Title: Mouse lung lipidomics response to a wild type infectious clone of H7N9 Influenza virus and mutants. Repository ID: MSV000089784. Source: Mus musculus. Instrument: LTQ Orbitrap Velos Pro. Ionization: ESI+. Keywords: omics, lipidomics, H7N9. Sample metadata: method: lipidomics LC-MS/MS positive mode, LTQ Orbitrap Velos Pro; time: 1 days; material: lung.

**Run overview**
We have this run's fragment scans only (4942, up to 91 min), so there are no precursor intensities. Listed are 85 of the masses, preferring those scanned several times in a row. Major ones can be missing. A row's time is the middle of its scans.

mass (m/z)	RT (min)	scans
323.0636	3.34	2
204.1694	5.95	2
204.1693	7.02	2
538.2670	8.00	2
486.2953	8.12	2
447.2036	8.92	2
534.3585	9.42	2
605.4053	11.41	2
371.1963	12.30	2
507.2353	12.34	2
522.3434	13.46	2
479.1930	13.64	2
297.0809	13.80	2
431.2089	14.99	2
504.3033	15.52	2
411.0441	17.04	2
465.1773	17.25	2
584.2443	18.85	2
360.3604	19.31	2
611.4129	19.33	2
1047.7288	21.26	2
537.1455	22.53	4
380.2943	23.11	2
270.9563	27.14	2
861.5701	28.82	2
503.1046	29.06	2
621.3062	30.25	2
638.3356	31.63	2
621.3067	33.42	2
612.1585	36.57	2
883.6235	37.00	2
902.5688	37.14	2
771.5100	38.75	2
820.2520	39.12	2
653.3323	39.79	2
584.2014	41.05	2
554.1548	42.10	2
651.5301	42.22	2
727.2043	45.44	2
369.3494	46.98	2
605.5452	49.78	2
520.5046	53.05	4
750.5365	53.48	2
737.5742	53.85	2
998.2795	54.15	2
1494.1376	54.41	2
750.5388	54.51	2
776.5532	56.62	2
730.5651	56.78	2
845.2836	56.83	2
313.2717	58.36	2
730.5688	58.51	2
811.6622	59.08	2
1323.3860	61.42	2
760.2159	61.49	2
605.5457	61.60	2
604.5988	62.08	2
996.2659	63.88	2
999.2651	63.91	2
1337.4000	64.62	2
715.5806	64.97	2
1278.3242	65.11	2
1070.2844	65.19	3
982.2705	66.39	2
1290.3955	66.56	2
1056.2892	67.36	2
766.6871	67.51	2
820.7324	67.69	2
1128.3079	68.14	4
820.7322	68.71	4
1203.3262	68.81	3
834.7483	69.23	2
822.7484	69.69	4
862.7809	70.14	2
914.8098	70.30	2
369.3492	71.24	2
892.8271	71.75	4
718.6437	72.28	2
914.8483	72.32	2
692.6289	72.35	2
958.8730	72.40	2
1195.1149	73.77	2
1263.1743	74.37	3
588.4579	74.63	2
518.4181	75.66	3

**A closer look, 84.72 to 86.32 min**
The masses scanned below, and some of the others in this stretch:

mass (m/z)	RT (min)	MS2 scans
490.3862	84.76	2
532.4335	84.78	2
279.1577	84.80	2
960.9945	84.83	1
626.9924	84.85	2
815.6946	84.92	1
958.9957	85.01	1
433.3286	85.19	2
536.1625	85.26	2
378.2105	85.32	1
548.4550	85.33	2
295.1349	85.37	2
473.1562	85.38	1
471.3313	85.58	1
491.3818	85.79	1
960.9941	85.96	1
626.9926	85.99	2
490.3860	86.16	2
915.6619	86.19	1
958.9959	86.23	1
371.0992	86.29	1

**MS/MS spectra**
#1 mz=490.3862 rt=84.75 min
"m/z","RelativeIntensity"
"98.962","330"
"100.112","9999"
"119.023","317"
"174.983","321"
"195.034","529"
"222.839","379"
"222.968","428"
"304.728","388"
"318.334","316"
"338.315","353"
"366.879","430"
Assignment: Tentative composition C30H52NO4+. (p = 0.82).
Peak formulas, by exact mass: 100.112 C6H14N+

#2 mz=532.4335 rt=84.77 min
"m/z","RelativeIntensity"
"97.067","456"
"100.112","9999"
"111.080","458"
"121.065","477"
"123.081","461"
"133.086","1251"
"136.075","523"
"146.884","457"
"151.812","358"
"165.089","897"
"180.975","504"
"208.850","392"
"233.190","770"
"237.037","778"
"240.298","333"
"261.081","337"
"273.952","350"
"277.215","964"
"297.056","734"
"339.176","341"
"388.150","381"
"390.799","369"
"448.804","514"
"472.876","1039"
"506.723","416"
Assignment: Tentative composition C33H58NO4+. This scan alone may not settle the call. (p = 0.66).
Peak formulas, by exact mass: 100.112 C6H14N+; 111.080 C7H11O+; 121.065 C8H9O+; 123.081 C8H11O+; 136.075 C8H10NO+; 165.089 C10H13O2+; 277.215 C18H29O2+

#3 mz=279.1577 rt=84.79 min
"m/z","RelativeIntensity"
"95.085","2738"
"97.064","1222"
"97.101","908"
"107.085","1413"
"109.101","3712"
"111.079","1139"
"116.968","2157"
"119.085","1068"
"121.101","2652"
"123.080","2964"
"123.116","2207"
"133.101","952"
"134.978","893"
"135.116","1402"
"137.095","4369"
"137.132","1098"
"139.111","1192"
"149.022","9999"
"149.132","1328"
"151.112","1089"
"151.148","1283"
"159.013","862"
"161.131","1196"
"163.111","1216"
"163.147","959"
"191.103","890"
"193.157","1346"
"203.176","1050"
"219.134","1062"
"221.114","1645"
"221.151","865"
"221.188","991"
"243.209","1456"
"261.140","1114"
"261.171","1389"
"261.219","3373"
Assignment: C16H23O4+; most likely C16H22O4 as [M+H]+. No structure assigned. (p = 0.84).
Peak formulas, by exact mass: 95.085 C7H11+; 97.064 C6H9O+; 97.101 C7H13+; 107.085 C8H11+; 109.101 C8H13+; 111.079 C7H11O+; 119.085 C9H11+; 121.101 C9H13+; 123.080 C8H11O+; 123.116 C9H15+; 133.101 C10H13+; 135.116 C10H15+; 137.095 C9H13O+; 137.132 C10H17+; 139.111 C9H15O+; 149.022 C8H5O3+; 149.132 C11H17+; 151.112 C10H15O+; 151.148 C11H19+; 161.131 C12H17+; 163.111 C11H15O+; 163.147 C12H19+; 193.157 C13H21O+
Chance of each structure for C16H22O4 [M+H]+: 26% Dibutyl phthalate, CCCCOC(=O)c1ccccc1C(=O)OCCCC; 9% MEHP, CCCCC(CC)COC(=O)c1ccccc1C(=O)O; 8% Diisobutyl phthalate, CC(C)COC(=O)c1ccccc1C(=O)OCC(C)C; 4% Octyl hydrogen phthalate, CCCCCCCCOC(=O)c1ccccc1C(=O)O; 53% something else

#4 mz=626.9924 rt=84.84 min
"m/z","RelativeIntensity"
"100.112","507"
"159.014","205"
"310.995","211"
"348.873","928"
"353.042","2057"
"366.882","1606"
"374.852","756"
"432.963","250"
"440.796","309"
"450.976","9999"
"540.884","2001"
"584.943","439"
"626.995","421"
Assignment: Likely inorganic or metal-containing ion. (p = 0.80)

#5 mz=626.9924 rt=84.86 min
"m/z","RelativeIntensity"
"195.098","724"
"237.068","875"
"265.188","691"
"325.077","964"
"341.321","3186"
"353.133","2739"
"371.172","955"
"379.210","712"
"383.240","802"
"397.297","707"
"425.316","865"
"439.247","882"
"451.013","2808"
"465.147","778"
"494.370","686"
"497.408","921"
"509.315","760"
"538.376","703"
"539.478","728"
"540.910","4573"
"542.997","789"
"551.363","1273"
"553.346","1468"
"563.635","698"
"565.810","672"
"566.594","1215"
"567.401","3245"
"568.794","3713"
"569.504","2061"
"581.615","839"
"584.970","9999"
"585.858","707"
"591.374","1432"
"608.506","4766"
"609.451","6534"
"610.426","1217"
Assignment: Likely inorganic or metal-containing ion. This scan alone may not settle the call. (p = 0.78)

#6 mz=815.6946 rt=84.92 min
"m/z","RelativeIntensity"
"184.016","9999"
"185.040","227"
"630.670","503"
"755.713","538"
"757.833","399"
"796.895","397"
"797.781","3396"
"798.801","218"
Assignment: Tentative composition C47H96N2O6P+. This scan alone may not settle the call.

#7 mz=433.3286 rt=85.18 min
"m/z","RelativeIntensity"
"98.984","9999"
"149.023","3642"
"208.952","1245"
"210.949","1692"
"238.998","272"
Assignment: Tentative composition C27H45O4+. This scan alone may not settle the call. Some main peaks are unassigned, so the spectrum may be mixed.

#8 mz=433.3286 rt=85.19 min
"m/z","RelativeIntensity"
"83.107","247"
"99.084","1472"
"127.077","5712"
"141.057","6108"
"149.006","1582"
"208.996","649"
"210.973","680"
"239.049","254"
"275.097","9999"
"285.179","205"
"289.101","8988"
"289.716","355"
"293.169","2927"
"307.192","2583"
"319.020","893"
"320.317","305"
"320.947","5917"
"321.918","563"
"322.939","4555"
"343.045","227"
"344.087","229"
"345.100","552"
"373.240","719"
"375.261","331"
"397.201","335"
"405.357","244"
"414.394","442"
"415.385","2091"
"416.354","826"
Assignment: Tentative composition C27H45O4+. This scan alone may not settle the call. Some main peaks are unassigned, so the spectrum may be mixed.

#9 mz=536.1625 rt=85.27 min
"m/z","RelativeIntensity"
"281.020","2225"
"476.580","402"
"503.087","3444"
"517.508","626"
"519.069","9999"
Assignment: Likely siloxane background ion. This scan alone may not settle the call. (p = 0.93)

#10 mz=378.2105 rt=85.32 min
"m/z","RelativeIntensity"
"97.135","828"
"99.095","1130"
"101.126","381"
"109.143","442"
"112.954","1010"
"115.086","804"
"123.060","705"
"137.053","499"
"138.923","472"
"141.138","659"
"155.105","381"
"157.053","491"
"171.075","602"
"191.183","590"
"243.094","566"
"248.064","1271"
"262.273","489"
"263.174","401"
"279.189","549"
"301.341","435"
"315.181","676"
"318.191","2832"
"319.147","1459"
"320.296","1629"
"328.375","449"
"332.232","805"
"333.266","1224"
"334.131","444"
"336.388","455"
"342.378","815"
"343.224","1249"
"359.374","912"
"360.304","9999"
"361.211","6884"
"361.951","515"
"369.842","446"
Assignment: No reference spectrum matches. Formula: undetermined. Precursor loses C2H4O2 to 318.191. By mass alone: 171.075 C7H11N2O3+, 141.138 C8H17N2+, 115.086 C5H11N2O+.

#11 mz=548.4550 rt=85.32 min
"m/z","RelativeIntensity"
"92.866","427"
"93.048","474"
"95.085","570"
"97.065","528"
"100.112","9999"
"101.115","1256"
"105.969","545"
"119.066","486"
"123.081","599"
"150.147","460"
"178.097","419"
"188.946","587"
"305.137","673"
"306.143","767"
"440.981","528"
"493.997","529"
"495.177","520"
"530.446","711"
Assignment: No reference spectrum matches. Tentative formulas, best first: C34H63NO2P+, score 0.45. By mass alone: 100.112 C6H14N+, 97.065 C6H9O+, 95.085 C7H11+.

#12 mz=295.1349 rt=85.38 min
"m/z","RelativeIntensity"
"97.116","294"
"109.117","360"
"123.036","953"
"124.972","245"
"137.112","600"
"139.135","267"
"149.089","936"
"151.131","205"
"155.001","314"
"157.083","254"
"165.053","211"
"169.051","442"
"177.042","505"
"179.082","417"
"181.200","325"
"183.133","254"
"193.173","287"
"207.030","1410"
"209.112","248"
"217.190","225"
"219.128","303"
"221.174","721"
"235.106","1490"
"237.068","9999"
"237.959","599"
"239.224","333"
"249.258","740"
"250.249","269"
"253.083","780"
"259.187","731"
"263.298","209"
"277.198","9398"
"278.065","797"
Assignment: Likely siloxane background ion. This scan alone may not settle the call. (p = 0.90)

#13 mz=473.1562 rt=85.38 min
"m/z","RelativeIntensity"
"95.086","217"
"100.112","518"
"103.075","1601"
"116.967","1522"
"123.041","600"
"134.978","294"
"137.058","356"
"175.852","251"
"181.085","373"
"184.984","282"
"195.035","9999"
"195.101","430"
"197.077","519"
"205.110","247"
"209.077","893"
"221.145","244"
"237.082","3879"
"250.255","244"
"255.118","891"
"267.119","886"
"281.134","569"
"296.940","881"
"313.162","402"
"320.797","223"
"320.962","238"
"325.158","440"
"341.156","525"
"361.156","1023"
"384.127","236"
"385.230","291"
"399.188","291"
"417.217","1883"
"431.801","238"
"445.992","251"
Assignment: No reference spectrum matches. Formula: undetermined. By mass alone: 103.075 C5H11O2+, 100.112 C6H14N+.

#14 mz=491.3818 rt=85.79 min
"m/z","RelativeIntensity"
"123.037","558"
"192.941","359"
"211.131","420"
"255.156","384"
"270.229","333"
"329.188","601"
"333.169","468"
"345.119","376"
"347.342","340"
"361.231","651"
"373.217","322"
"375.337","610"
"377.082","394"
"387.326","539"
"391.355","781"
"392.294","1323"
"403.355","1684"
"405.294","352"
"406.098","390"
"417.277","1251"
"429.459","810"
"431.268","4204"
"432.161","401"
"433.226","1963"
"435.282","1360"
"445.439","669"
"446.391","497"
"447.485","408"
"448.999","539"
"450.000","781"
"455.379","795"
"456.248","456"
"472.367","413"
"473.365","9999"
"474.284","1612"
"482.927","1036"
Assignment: Tentative composition C29H51N2O4+. This scan alone may not settle the call.

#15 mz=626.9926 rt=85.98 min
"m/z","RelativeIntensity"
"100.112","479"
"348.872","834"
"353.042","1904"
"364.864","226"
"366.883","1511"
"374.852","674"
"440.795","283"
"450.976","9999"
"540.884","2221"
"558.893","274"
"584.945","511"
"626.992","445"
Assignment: Likely inorganic or metal-containing ion. (p = 0.80)

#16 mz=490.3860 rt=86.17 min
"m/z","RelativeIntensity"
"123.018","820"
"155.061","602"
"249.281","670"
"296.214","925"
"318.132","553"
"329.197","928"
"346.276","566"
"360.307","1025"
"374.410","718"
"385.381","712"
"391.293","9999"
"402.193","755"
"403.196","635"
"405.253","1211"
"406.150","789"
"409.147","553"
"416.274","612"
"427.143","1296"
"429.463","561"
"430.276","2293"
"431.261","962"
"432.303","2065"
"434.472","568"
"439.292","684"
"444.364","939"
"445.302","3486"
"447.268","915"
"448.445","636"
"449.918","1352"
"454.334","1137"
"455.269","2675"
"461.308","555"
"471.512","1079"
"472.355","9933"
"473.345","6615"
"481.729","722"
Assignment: Tentative composition C30H52NO4+.

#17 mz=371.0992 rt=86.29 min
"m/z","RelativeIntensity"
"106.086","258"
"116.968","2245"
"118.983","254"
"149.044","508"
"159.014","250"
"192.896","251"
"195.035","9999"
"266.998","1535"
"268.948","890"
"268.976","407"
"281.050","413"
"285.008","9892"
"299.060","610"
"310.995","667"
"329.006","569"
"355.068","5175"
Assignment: Likely siloxane background ion. (p = 0.95)

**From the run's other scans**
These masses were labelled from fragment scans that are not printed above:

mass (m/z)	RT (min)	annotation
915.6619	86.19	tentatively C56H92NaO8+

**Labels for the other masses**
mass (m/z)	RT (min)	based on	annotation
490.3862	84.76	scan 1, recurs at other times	tentatively C30H52NO4+ (perhaps background, or a peak's tail)
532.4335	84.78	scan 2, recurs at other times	tentatively C33H58NO4+ (perhaps background, or a peak's tail)
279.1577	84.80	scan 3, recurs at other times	probably C16H22O4 [M+H]+ (perhaps background, or a peak's tail)
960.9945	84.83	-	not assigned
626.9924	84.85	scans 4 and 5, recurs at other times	probably an inorganic or metal-containing ion (perhaps background, or a peak's tail)
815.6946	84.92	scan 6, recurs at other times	tentatively C47H96N2O6P+ (perhaps background, or a peak's tail)
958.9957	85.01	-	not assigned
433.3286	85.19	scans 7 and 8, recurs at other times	tentatively C27H45O4+ (the spectrum may be mixed) (perhaps background, or a peak's tail)
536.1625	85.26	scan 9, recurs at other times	probably a siloxane background ion (perhaps background, or a peak's tail)
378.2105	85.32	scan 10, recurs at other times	not assigned (perhaps background, or a peak's tail)
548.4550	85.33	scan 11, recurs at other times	not assigned (perhaps background, or a peak's tail)
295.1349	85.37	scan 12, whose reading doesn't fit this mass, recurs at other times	not assigned (perhaps background, or a peak's tail)
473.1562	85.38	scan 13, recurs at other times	not assigned (perhaps background, or a peak's tail)
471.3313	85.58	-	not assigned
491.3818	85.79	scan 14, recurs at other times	tentatively C29H51N2O4+ (perhaps background, or a peak's tail)
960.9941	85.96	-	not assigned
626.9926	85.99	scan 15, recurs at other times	probably an inorganic or metal-containing ion (perhaps background, or a peak's tail)
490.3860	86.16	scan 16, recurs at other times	tentatively C30H52NO4+ (perhaps background, or a peak's tail)
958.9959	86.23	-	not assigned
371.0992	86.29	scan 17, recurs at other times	probably a siloxane background ion (perhaps background, or a peak's tail)